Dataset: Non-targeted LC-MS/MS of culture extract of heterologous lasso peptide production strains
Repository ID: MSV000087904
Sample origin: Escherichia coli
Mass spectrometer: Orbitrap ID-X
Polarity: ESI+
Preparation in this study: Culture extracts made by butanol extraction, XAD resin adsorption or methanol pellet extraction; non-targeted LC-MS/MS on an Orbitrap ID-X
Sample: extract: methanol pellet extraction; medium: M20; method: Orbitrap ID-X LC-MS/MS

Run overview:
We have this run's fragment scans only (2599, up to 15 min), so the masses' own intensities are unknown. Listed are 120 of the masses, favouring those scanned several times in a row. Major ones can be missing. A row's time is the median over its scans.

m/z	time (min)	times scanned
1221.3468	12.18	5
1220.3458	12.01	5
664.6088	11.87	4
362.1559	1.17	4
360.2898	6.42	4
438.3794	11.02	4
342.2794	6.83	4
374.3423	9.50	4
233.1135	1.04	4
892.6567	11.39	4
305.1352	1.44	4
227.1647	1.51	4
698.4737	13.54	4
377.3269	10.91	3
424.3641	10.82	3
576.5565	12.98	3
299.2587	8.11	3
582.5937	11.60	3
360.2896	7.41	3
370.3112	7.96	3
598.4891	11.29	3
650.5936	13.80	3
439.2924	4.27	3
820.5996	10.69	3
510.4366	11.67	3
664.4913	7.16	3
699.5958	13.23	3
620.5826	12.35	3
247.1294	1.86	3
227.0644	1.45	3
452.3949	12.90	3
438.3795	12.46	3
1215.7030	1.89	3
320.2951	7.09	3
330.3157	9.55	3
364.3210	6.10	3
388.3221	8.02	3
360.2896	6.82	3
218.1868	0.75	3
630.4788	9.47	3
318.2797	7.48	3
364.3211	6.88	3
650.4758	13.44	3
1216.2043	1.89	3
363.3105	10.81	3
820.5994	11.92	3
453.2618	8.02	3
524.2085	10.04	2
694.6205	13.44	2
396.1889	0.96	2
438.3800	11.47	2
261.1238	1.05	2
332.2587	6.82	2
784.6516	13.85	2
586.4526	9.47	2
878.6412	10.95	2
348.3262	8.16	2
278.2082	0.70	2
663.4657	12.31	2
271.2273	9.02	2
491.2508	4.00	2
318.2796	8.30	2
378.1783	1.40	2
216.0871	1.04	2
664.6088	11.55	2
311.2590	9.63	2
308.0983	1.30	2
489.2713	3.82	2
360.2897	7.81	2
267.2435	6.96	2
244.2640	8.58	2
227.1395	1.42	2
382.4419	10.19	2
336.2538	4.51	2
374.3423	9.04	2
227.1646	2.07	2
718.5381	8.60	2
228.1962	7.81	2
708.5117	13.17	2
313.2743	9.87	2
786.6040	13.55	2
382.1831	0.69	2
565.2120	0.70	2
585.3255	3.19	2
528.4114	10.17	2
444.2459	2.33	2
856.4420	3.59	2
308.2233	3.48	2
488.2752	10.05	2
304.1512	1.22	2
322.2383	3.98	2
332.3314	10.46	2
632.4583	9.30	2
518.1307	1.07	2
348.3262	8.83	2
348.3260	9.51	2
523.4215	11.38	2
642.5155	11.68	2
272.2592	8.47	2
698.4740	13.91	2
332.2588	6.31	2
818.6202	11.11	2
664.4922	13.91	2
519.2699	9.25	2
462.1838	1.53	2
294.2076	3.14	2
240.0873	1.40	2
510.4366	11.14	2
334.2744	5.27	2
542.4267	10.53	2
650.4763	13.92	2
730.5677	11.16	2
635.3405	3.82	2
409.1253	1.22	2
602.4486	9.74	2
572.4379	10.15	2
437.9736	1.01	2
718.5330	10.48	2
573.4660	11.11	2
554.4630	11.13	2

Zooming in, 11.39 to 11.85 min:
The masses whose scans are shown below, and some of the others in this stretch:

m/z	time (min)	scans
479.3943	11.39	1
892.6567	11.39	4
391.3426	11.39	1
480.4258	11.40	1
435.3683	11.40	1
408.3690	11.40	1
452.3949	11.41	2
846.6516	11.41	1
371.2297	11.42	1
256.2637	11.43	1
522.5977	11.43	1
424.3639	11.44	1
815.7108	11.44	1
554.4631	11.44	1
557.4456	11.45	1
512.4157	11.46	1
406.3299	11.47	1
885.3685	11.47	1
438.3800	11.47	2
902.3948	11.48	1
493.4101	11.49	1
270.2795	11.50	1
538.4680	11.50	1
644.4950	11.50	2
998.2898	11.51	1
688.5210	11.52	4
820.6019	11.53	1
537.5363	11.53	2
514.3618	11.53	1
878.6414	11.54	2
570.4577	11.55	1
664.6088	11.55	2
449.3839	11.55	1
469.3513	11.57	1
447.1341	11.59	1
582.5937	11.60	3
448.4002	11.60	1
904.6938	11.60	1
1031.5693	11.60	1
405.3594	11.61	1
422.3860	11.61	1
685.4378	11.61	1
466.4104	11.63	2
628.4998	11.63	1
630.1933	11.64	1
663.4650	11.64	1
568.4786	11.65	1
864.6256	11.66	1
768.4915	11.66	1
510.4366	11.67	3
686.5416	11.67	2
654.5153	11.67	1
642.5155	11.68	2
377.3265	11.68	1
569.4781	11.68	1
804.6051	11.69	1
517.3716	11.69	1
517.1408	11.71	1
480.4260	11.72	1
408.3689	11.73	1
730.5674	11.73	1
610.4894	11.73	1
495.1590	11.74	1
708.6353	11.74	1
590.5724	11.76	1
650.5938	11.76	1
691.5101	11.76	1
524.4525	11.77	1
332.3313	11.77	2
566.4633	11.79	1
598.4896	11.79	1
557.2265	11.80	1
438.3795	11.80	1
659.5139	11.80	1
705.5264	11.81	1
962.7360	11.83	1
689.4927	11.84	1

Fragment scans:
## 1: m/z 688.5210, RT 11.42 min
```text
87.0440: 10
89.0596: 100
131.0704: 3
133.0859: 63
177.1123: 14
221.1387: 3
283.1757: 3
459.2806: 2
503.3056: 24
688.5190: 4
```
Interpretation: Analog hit: Polidocanol | CCCCCCCCCCCCOCCOCCOCCOCCOCCOCCOCCOCCOCCO | [M+NH4]+ | delta +88.0524 | +C4H8O2. So [M+NH4]+ of C34H70O12. Treat the relationship as a lead only.
Peak assignments: 87.0440 C4H7O2+; 89.0596 C4H9O2+; 131.0704 C6H11O3+; 133.0859 C6H13O3+; 177.1123 C8H17O4+; 221.1387 C10H21O5+; 283.1757 C12H27O7+; 459.2806 C20H43O11+; 503.3056 C22H47O12+; 688.5190 C34H74NO12+ (precursor)

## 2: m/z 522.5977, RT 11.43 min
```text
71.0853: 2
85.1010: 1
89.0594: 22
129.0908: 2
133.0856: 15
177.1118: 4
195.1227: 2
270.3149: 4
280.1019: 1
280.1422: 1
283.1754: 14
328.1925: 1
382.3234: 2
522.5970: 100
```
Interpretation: Ion formula probably C36H76N+.

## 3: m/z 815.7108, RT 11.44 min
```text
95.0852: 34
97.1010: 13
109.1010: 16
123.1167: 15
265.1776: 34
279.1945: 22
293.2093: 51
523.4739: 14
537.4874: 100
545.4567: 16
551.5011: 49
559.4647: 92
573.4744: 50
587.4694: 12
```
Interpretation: C50H96NaO6+; most likely C50H96O6 as [M+Na]+. No structure assigned. Class: Glycerolipids.
Peak assignments: 95.0852 C7H11+; 97.1010 C7H13+; 109.1010 C8H13+; 123.1167 C9H15+; 265.1776 C14H26NaO3+; 279.1945 C17H27O3+; 293.2093 C16H30NaO3+; 537.4874 C34H65O4+

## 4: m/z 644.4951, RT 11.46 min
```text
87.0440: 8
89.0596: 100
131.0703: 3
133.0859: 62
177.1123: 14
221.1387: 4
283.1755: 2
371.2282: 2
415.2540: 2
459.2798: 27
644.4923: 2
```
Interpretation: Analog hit: Polidocanol | CCCCCCCCCCCCOCCOCCOCCOCCOCCOCCOCCOCCOCCO | [M+NH4]+ | delta +44.0262 | +C2H4O. So [M+NH4]+ of C32H66O11. Treat the relationship as a lead only.
Peak assignments: 87.0440 C4H7O2+; 89.0596 C4H9O2+; 131.0703 C6H11O3+; 133.0859 C6H13O3+; 177.1123 C8H17O4+; 221.1387 C10H21O5+; 283.1755 C12H27O7+; 371.2282 C16H35O9+; 415.2540 C18H39O10+; 459.2798 C20H43O11+; 644.4923 C32H70NO11+ (precursor)

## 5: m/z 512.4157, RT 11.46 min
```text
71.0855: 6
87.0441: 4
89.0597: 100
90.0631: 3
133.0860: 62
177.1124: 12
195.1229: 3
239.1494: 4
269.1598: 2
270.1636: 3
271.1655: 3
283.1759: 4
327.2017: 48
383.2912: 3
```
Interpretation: C26H58NO8+; most likely C26H54O8 as [M+NH4]+. No structure assigned.
Peak assignments: 71.0855 C5H11+; 89.0597 C4H9O2+; 133.0860 C6H13O3+; 177.1124 C8H17O4+; 283.1759 C12H27O7+; 327.2017 C14H31O8+

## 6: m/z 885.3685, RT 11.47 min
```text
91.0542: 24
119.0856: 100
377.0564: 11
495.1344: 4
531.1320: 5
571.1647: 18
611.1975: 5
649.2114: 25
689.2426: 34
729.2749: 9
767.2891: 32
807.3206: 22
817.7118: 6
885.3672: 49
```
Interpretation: Tentatively CC(C)(c1ccccc1)c1ccc(OP2(=O)OCC3(CO2)COP(=O)(Oc2ccc(C(C)(C)c4ccccc4)cc2C(C)(C)c2ccccc2)OC3)c(C(C)(C)c2ccccc2)c1 (C53H58O8P2, [M+H]+).
Peak assignments: 91.0542 C7H7+; 119.0856 C9H11+; 377.0564 C21H14O5P+; 531.1320 C26H29O8P2+; 729.2749 C41H47O8P2+; 807.3206 C47H53O8P2+ (C6H6 lost); 885.3672 C53H59O8P2+ (precursor)
Possible structures for C53H58O8P2 [M+H]+ (probability): CC(C)(c1ccccc1)c1ccc(OP2(=O)OCC3(CO2)COP(=O)(Oc2ccc(C(C)(C)c4ccccc4)cc2C(C)(C)c2ccccc2)OC3)c(C(C)(C)c2ccccc2)c1 0.70; something else 0.30

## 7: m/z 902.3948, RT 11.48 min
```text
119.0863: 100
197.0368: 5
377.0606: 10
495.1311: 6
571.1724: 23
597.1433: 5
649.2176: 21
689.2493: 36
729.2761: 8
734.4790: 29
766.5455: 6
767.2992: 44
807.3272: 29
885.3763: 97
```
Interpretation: Appears at about the same time as scan 6, and the two masses fit one molecule, C53H58O8P2, as [M+H]+ there and [M+NH4]+ here. The ion is then C53H62NO8P2+.

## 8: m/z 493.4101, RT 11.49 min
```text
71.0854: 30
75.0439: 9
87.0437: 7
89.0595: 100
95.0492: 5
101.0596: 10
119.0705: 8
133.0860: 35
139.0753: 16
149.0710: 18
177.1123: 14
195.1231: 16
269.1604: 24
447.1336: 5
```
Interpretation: C27H57O7+; most likely C27H56O7 as [M+H]+. No structure assigned.
Peak assignments: 71.0854 C5H11+; 75.0439 C3H7O2+; 87.0437 C4H7O2+; 95.0492 C6H7O+; 101.0596 C5H9O2+; 119.0705 C5H11O3+; 139.0753 C8H11O2+; 195.1231 C8H19O5+
Possible structures for C27H56O7 [M+H]+ (probability): CCCCCCCCCCCCCCCCOCC(O)COCCOCCOCCOCCO (in silico) 0.09; CCCCC(CC)COCC(COCCOCCOCCOCCO)OCC(CC)CCCC (in silico) 0.04; something else 0.87

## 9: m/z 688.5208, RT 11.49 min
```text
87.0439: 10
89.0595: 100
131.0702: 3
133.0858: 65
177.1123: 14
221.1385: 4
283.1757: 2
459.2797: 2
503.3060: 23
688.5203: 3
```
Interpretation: Level 3: related to the [M+NH4]+ ion of Polidocanol, CCCCCCCCCCCCOCCOCCOCCOCCOCCOCCOCCOCCOCCO, with +C4H8O2 (+88.0524 Da). Likely C34H70O12, observed as [M+NH4]+. The scaffold is a hypothesis.
Peak assignments: 87.0439 C4H7O2+; 89.0595 C4H9O2+; 131.0702 C6H11O3+; 133.0858 C6H13O3+; 177.1123 C8H17O4+; 221.1385 C10H21O5+; 283.1757 C12H27O7+; 459.2797 C20H43O11+; 503.3060 C22H47O12+; 688.5203 C34H74NO12+ (precursor)

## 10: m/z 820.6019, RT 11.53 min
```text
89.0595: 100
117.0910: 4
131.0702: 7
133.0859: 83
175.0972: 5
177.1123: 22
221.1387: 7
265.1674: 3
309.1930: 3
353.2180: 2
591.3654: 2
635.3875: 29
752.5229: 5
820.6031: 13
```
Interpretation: By mass alone: 133.0859 C6H13O3+, 131.0702 C6H11O3+, 89.0595 C4H9O2+.

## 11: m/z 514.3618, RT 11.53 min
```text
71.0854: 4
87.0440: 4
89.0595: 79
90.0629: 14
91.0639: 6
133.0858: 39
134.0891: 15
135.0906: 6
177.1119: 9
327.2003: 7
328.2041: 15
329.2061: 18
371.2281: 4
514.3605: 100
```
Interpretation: By mass alone: 133.0858 C6H13O3+, 89.0595 C4H9O2+.

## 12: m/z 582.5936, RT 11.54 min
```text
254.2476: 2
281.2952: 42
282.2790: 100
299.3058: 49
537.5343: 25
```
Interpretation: [M+NH4]+ of C36H72N2O2; a weak lead is N-[2-(hexadecanoylamino)ethyl]octadecanamide, CCCCCCCCCCCCCCCCCC(=O)NCCNC(=O)CCCCCCCCCCCCCCC or something close to it.
Peak assignments: 281.2952 C18H37N2+; 282.2790 C18H36NO+; 299.3058 C18H39N2O+; 537.5343 C34H69N2O2+ (C2H7N lost)

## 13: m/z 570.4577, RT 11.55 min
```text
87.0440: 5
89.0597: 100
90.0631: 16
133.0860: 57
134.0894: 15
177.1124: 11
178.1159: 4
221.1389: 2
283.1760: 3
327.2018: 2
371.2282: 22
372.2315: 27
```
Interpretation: C29H64NO9+; most likely C29H60O9 as [M+NH4]+. No structure assigned. Class: Organooxygen compounds.
Peak assignments: 87.0440 C4H7O2+; 89.0597 C4H9O2+; 133.0860 C6H13O3+; 177.1124 C8H17O4+; 371.2282 C16H35O9+
Possible structures for C29H60O9 [M+NH4]+ (probability): CCCCCCCCCCCC(C)OCCOCCOCCOCCOCCOCCOCCOCCO 0.26; CCCCCCCCCCCCCOCCOCCOCCOCCOCCOCCOCCOCCO 0.14; CCCCCCCCCCC(CC)OCCOCCOCCOCCOCCOCCOCCOCCO (in silico) 0.04; CCCCCCC(CCCCCC)OCCOCCOCCOCCOCCOCCOCCOCCO (in silico) 0.03; something else 0.53

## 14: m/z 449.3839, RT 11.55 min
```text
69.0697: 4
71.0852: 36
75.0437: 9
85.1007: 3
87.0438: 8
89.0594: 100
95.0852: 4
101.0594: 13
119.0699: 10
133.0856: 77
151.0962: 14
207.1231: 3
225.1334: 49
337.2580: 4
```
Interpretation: C25H53O6+; most likely C25H52O6 as [M+H]+. No structure assigned.
Peak assignments: 71.0852 C5H11+; 75.0437 C3H7O2+; 87.0438 C4H7O2+; 101.0594 C5H9O2+; 119.0699 C5H11O3+; 151.0962 C6H15O4+; 225.1334 C9H21O6+

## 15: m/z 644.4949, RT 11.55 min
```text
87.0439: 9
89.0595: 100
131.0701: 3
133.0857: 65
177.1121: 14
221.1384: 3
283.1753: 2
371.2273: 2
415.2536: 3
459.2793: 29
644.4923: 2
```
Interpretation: Level 3: related to the [M+NH4]+ ion of Polidocanol, CCCCCCCCCCCCOCCOCCOCCOCCOCCOCCOCCOCCOCCO, with +C2H4O (+44.0262 Da). Formula C32H66O11, [M+NH4]+. The link is tentative.
Peak assignments: 87.0439 C4H7O2+; 89.0595 C4H9O2+; 131.0701 C6H11O3+; 133.0857 C6H13O3+; 177.1121 C8H17O4+; 221.1384 C10H21O5+; 283.1753 C12H27O7+; 371.2273 C16H35O9+; 415.2536 C18H39O10+; 459.2793 C20H43O11+; 644.4923 C32H70NO11+ (precursor)

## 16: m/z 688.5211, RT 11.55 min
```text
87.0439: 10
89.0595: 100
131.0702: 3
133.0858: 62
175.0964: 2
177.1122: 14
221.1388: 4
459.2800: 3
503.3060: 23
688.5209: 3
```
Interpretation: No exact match. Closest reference: Polidocanol, CCCCCCCCCCCCOCCOCCOCCOCCOCCOCCOCCOCCOCCO ([M+NH4]+ 600.4681), shifted by +88.0524 (+C4H8O2). Formula C34H70O12, [M+NH4]+. The scaffold is a hypothesis.
Peak assignments: 87.0439 C4H7O2+; 89.0595 C4H9O2+; 131.0702 C6H11O3+; 133.0858 C6H13O3+; 175.0964 C8H15O4+; 177.1122 C8H17O4+; 221.1388 C10H21O5+; 459.2800 C20H43O11+; 503.3060 C22H47O12+; 688.5209 C34H74NO12+ (precursor)

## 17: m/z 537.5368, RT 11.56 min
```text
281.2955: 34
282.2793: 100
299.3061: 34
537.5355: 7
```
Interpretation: [M+H]+ of C34H68N2O2; probably N-[2-(hexadecanoylamino)ethyl]hexadecanamide, CCCCCCCCCCCCCCCC(=O)NCCNC(=O)CCCCCCCCCCCCCCC or a near isomer.
Peak assignments: 281.2955 C18H37N2+; 282.2793 C18H36NO+; 299.3061 C18H39N2O+; 537.5355 C34H69N2O2+ (precursor)

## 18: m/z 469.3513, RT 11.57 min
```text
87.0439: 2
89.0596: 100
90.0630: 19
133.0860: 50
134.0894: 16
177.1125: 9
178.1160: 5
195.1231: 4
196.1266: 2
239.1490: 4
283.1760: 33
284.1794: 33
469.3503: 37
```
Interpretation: Ion formula probably C25H50NaO6+.

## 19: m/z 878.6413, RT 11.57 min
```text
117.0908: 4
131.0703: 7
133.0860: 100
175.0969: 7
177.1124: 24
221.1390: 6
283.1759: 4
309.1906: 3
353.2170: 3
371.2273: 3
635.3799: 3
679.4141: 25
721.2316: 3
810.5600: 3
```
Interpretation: Ion formula probably C43H92NO16+.
Peak assignments: 117.0908 C6H13O2+; 131.0703 C6H11O3+; 133.0860 C6H13O3+; 175.0969 C8H15O4+; 177.1124 C8H17O4+; 221.1390 C10H21O5+
Possible structures for C43H88O16 [M+NH4]+ (probability): CCCCCCCCCCCCCOCCOCCOCCOCCOCCOCCOCCOCCOCCOCCOCCOCCOCCOCCOCCO 0.32; something else 0.68

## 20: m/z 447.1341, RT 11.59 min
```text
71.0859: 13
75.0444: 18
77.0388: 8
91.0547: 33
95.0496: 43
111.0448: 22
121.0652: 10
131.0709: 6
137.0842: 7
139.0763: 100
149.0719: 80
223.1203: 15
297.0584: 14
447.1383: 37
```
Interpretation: By mass alone: 121.0652 C8H9O+, 95.0496 C6H7O+, 91.0547 C7H7+, 77.0388 C6H5+, 75.0444 C3H7O2+, 71.0859 C5H11+.

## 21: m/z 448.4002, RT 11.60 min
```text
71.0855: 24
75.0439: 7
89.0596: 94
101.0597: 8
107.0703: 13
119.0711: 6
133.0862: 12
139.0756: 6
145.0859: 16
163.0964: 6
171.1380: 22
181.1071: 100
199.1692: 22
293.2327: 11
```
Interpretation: Ion formula probably C25H54NO5+.
Peak assignments: 71.0855 C5H11+; 75.0439 C3H7O2+; 101.0597 C5H9O2+; 107.0703 C4H11O3+; 119.0711 C5H11O3+; 139.0756 C8H11O2+; 145.0859 C7H13O3+; 163.0964 C7H15O4+; 171.1380 C10H19O2+; 181.1071 C7H17O5+; 199.1692 C12H23O2+; 293.2327 C15H33O5+

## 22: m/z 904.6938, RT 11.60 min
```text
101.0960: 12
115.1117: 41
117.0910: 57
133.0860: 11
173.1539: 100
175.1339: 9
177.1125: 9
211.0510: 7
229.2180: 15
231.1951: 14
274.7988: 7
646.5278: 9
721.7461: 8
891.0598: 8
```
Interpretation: Ion formula probably C46H98NO15+.
Peak assignments: 101.0960 C6H13O+; 115.1117 C7H15O+; 117.0910 C6H13O2+; 133.0860 C6H13O3+; 173.1539 C10H21O2+; 177.1125 C8H17O4+; 231.1951 C13H27O3+
Possible structures for C46H94O15 [M+NH4]+ (probability): CCCCOCC(C)OCC(C)OCC(C)OCC(C)OCC(C)OCC(C)OCC(C)OCC(C)OCC(C)OCC(C)OCC(C)OCC(C)OCC(C)OCC(C)O 0.43; CCCCOC(C)COC(C)COC(C)COC(C)COC(C)COC(C)COC(C)COC(C)COC(C)COC(C)COC(C)COC(C)COC(C)COC(C)CO 0.09; something else 0.48

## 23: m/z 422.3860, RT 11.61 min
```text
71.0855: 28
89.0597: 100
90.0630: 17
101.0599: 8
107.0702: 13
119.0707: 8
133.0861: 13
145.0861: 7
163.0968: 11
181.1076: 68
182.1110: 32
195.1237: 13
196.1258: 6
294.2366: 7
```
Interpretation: Ion formula probably C23H52NO5+.
Peak assignments: 71.0855 C5H11+; 101.0599 C5H9O2+; 107.0702 C4H11O3+; 119.0707 C5H11O3+; 145.0861 C7H13O3+; 163.0968 C7H15O4+; 181.1076 C7H17O5+

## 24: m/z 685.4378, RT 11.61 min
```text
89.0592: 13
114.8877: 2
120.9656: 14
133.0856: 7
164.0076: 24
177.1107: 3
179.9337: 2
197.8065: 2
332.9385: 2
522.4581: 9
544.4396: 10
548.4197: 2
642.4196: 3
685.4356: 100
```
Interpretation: Reads as siloxane background ion. This scan alone may not settle the call.

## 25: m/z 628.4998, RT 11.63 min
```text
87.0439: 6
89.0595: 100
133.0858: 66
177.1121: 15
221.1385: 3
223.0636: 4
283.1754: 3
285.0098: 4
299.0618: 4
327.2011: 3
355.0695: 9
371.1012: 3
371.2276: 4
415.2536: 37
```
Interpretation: [M+NH4]+ of C32H66O10; a weak lead is CCCCCCCCCCCCCCOCCOCCOCCOCCOCCOCCOCCOCCOCCO or something close to it. Class: Organooxygen compounds.
Peak assignments: 87.0439 C4H7O2+; 89.0595 C4H9O2+; 133.0858 C6H13O3+; 177.1121 C8H17O4+; 415.2536 C18H39O10+

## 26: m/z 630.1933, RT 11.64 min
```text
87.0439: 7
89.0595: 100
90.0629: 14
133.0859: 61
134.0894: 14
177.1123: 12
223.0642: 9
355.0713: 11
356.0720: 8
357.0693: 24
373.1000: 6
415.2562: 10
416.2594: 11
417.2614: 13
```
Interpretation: By mass alone: 133.0859 C6H13O3+, 89.0595 C4H9O2+, 87.0439 C4H7O2+.

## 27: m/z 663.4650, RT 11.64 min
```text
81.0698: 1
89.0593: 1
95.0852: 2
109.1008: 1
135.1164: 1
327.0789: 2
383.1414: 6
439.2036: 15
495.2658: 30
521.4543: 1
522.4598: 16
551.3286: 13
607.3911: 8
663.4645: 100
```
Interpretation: Ion formula C33H68NaO11+; adduct and structure open. This ion alone may not settle the call.

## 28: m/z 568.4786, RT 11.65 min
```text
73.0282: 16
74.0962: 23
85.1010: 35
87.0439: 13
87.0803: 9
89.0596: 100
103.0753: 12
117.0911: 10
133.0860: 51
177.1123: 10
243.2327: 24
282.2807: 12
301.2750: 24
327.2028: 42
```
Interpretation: Ion formula C30H66NO8+; adduct and structure open. Class: Organooxygen compounds.
Peak assignments: 73.0282 C3H5O2+; 85.1010 C6H13+; 87.0439 C4H7O2+; 87.0803 C5H11O+; 103.0753 C5H11O2+; 117.0911 C6H13O2+; 301.2750 C21H35N+•

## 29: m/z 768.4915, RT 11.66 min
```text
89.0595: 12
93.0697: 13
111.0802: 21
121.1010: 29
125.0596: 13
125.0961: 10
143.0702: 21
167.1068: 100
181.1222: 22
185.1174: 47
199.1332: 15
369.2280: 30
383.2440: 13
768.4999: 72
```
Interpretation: [M+NH4]+ of Monactin (C41H66O12); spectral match. CCC1CC2CCC(O2)C(C)C(=O)OC(C)CC2CCC(O2)C(C)C(=O)OC(C)CC2CCC(O2)C(C)C(=O)OC(C)CC2CCC(O2)C(C)C(=O)O1.
Peak assignments: 93.0697 C7H9+; 111.0802 C7H11O+; 121.1010 C9H13+; 125.0596 C7H9O2+; 125.0961 C8H13O+; 143.0702 C7H11O3+; 167.1068 C10H15O2+; 181.1222 C11H17O2+; 185.1174 C10H17O3+; 199.1332 C11H19O3+; 369.2280 C20H33O6+; 383.2440 C21H35O6+

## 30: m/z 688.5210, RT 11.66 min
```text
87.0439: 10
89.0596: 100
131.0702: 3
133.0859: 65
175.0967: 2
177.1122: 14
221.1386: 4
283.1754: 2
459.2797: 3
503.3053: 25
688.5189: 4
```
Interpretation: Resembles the [M+NH4]+ spectrum of Polidocanol (CCCCCCCCCCCCOCCOCCOCCOCCOCCOCCOCCOCCOCCO, m/z 600.4681); the precursor differs by +C4H8O2. That gives C34H70O12 ([M+NH4]+). Treat the relationship as a lead only.
Peak assignments: 87.0439 C4H7O2+; 89.0596 C4H9O2+; 131.0702 C6H11O3+; 133.0859 C6H13O3+; 175.0967 C8H15O4+; 177.1122 C8H17O4+; 221.1386 C10H21O5+; 283.1754 C12H27O7+; 459.2797 C20H43O11+; 503.3053 C22H47O12+; 688.5189 C34H74NO12+ (precursor)

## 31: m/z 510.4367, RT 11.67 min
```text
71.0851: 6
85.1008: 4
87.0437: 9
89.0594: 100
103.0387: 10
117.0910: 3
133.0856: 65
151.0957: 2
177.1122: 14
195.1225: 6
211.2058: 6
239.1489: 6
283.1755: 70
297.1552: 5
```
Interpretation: C27H60NO7+; most likely C27H56O7 as [M+NH4]+. No structure assigned.
Peak assignments: 71.0851 C5H11+; 85.1008 C6H13+; 87.0437 C4H7O2+; 103.0387 C4H7O3+; 195.1225 C8H19O5+; 211.2058 C14H27O+; 239.1489 C10H23O6+; 283.1755 C12H27O7+
Possible structures for C27H56O7 [M+NH4]+ (probability): CCCCCCCCCCCCCCCOCCOCCOCCOCCOCCOCCO 0.36; CCCCCCCCCCCCCC(C)OCCOCCOCCOCCOCCOCCO (in silico) 0.07; something else 0.57

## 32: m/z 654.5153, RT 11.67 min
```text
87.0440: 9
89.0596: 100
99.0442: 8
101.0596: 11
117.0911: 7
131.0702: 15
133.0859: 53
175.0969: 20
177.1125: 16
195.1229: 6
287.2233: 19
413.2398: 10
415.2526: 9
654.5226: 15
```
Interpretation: C34H72NO10+; most likely C34H68O10 as [M+NH4]+. No structure assigned.
Peak assignments: 87.0440 C4H7O2+; 99.0442 C5H7O2+; 101.0596 C5H9O2+; 117.0911 C6H13O2+; 131.0702 C6H11O3+; 175.0969 C8H15O4+; 195.1229 C8H19O5+; 287.2233 C19H29NO+•; 415.2526 C18H39O10+

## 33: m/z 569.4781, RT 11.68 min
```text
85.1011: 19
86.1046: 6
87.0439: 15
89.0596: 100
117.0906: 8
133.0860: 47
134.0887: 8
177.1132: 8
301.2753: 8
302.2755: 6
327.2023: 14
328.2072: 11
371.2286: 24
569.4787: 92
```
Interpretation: By mass alone: 133.0860 C6H13O3+, 117.0906 C6H13O2+, 89.0596 C4H9O2+, 87.0439 C4H7O2+, 85.1011 C6H13+.

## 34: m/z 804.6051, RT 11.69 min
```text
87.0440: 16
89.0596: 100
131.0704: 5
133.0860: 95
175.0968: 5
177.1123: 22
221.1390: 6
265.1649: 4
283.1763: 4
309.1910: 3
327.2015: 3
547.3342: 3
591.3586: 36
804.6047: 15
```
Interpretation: Ion formula probably C40H86NO14+.
Peak assignments: 87.0440 C4H7O2+; 89.0596 C4H9O2+; 131.0704 C6H11O3+; 133.0860 C6H13O3+; 175.0968 C8H15O4+; 177.1123 C8H17O4+; 221.1390 C10H21O5+; 591.3586 C26H55O14+; 804.6047 C40H86NO14+ (precursor)
Possible structures for C40H82O14 [M+NH4]+ (probability): CCCCCCCCCCCCCCOCCOCCOCCOCCOCCOCCOCCOCCOCCOCCOCCOCCOCCO 0.42; something else 0.58

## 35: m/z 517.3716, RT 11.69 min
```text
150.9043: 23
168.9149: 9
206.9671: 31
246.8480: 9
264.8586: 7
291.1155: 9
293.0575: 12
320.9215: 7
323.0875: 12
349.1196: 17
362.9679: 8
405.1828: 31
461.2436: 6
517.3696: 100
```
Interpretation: Ion formula C26H54NaO8+; adduct and structure open. This ion alone may not settle the call. Much of the strong signal is not assigned to this ion.

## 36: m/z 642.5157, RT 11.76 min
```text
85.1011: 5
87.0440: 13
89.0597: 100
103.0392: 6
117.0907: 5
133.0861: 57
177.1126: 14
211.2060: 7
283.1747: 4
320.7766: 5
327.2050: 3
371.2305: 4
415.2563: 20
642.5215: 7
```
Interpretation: Level 3: related to the [M+NH4]+ ion of Polidocanol, CCCCCCCCCCCCOCCOCCOCCOCCOCCOCCOCCOCCOCCO, with +C3H6 (+42.0470 Da). So [M+NH4]+ of C33H68O10. The scaffold is a hypothesis.
Peak assignments: 85.1011 C6H13+; 87.0440 C4H7O2+; 89.0597 C4H9O2+; 117.0907 C6H13O2+; 133.0861 C6H13O3+; 177.1126 C8H17O4+; 283.1747 C12H27O7+; 642.5215 C33H72NO10+ (precursor)

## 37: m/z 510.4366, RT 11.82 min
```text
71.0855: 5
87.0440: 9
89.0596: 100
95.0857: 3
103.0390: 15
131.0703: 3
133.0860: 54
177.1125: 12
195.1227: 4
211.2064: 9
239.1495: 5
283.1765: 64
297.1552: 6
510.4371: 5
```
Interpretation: C27H60NO7+; most likely C27H56O7 as [M+NH4]+. No structure assigned.
Peak assignments: 71.0855 C5H11+; 87.0440 C4H7O2+; 103.0390 C4H7O3+; 211.2064 C14H27O+; 239.1495 C10H23O6+; 510.4371 C27H60NO7+ (precursor)
Possible structures for C27H56O7 [M+NH4]+ (probability): CCCCCCCCCCCCCCCOCCOCCOCCOCCOCCOCCO 0.36; CCCCCCCCCCCCCC(C)OCCOCCOCCOCCOCCOCCO (in silico) 0.07; something else 0.57

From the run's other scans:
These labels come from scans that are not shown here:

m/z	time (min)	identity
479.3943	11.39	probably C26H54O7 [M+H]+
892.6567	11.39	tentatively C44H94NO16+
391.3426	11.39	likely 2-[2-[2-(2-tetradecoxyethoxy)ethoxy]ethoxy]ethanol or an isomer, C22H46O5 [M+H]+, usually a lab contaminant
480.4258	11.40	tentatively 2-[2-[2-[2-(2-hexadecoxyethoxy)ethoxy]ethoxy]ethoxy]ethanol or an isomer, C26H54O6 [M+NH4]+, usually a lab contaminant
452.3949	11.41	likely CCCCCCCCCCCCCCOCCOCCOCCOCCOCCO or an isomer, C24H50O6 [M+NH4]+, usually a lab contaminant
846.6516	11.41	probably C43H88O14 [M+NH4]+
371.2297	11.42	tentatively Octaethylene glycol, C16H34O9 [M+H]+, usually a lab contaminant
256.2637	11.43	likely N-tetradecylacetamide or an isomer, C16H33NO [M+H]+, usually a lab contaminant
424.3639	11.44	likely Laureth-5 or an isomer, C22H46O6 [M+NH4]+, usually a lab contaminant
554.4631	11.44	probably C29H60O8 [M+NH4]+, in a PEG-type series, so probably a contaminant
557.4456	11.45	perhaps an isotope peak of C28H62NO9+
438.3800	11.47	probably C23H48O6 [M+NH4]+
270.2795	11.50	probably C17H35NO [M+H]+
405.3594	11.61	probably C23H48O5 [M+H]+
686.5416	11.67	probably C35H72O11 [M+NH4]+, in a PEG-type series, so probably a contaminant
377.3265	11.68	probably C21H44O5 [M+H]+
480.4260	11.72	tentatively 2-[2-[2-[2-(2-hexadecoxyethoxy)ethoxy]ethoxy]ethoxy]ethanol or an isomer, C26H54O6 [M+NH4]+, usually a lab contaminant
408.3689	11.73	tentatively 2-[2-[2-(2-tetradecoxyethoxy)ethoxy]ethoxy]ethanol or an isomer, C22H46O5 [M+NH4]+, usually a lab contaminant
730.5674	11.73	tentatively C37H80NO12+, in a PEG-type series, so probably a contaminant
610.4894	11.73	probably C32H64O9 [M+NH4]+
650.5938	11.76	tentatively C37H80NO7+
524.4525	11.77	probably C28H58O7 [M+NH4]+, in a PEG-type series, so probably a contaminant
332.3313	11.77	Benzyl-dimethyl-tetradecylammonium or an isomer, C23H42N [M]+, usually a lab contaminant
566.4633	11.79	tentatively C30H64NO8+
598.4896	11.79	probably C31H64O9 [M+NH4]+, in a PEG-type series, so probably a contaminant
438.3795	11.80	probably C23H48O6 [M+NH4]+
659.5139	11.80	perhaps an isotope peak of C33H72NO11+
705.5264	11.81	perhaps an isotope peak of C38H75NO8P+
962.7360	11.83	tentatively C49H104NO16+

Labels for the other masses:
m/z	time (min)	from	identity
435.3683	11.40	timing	probably [M+H]+ of the molecule that gives 452.3949 (likely CCCCCCCCCCCCCCOCCOCCOCCOCCOCCO or an isomer), usually a lab contaminant
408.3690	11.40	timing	probably [M+NH4]+ of the molecule that gives 391.3426 (C22H46O5), usually a lab contaminant
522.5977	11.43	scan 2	tentatively C36H76N+
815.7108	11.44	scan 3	probably C50H96O6 [M+Na]+
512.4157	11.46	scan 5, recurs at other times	probably C26H54O8 [M+NH4]+ (perhaps background, or a peak's tail)
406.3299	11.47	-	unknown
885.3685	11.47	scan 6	tentatively CC(C)(c1ccccc1)c1ccc(OP2(=O)OCC3(CO2)COP(=O)(Oc2ccc(C(C)(C)c4ccccc4)cc2C(C)(C)c2ccccc2)OC3)c(C(C)(C)c2ccccc2)c1, C53H58O8P2 [M+H]+, usually a lab contaminant
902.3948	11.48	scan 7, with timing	probably [M+NH4]+ of the molecule that gives 885.3685 (C53H58O8P2), usually a lab contaminant
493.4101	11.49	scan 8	probably C27H56O7 [M+H]+
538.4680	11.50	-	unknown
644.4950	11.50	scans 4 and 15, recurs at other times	probably C32H66O11 [M+NH4]+ (perhaps background, or a peak's tail)
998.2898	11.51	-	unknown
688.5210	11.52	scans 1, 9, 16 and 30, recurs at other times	probably C34H70O12 [M+NH4]+ (perhaps background, or a peak's tail)
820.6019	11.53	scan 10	unknown
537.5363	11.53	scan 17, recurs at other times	likely N-[2-(hexadecanoylamino)ethyl]hexadecanamide or an isomer, C34H68N2O2 [M+H]+, usually a lab contaminant (perhaps background, or a peak's tail)
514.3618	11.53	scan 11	unknown
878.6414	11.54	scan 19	tentatively C43H92NO16+
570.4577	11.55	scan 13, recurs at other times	probably C29H60O9 [M+NH4]+ (perhaps background, or a peak's tail)
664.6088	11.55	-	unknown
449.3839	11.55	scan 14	probably C25H52O6 [M+H]+
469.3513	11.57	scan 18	tentatively C25H50NaO6+
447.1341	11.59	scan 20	unknown
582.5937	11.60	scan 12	tentatively N-[2-(hexadecanoylamino)ethyl]octadecanamide or an isomer, C36H72N2O2 [M+NH4]+, usually a lab contaminant
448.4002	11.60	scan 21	tentatively C25H54NO5+
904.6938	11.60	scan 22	tentatively C46H98NO15+
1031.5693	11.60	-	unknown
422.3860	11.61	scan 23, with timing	probably [M+NH4]+ of the molecule that gives 405.3594 (C23H48O5)
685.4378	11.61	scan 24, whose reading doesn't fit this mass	unknown
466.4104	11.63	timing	probably [M+NH4]+ of the molecule that gives 449.3839 (C25H52O6)
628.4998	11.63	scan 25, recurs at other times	tentatively CCCCCCCCCCCCCCOCCOCCOCCOCCOCCOCCOCCOCCOCCO or an isomer, C32H66O10 [M+NH4]+, usually a lab contaminant (perhaps background, or a peak's tail)
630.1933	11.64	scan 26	unknown
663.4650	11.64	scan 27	probably C33H68NaO11+
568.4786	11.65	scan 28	C30H66NO8+, in a PEG-type series, so probably a contaminant
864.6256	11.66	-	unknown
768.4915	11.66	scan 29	putatively Monactin, C41H66O12 [M+NH4]+
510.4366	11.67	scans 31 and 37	probably C27H56O7 [M+NH4]+, in a PEG-type series, so probably a contaminant
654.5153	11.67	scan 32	probably C34H68O10 [M+NH4]+
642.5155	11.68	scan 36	probably C33H68O10 [M+NH4]+, in a PEG-type series, so probably a contaminant
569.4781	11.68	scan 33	unknown
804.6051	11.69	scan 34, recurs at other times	tentatively C40H86NO14+ (perhaps background, or a peak's tail)
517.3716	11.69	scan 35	probably C26H54NaO8+ (the spectrum may be mixed)
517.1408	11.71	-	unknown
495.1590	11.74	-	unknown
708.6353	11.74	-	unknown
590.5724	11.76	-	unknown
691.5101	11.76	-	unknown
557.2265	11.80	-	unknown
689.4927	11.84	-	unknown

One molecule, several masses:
- At 11.39 min, 2 masses probably come from one molecule, likely 2-[2-[2-(2-tetradecoxyethoxy)ethoxy]ethoxy]ethanol or an isomer (C22H46O5), usually a lab contaminant: 391.3426 [M+H]+ and 408.3690 [M+NH4]+.
- At 11.41 min, 2 masses probably come from one molecule, likely CCCCCCCCCCCCCCOCCOCCOCCOCCOCCO or an isomer (C24H50O6), usually a lab contaminant: 452.3949 [M+NH4]+ and 435.3683 [M+H]+.
- At 11.47 min, 2 masses probably come from one molecule, tentatively CC(C)(c1ccccc1)c1ccc(OP2(=O)OCC3(CO2)COP(=O)(Oc2ccc(C(C)(C)c4ccccc4)cc2C(C)(C)c2ccccc2)OC3)c(C(C)(C)c2ccccc2)c1 (C53H58O8P2), usually a lab contaminant: 885.3685 [M+H]+ and 902.3948 [M+NH4]+.
- At 11.55 min, 2 masses probably come from one molecule, C25H52O6: 449.3839 [M+H]+ and 466.4104 [M+NH4]+.
- At 11.61 min, 2 masses probably come from one molecule, C23H48O5: 405.3594 [M+H]+ and 422.3860 [M+NH4]+.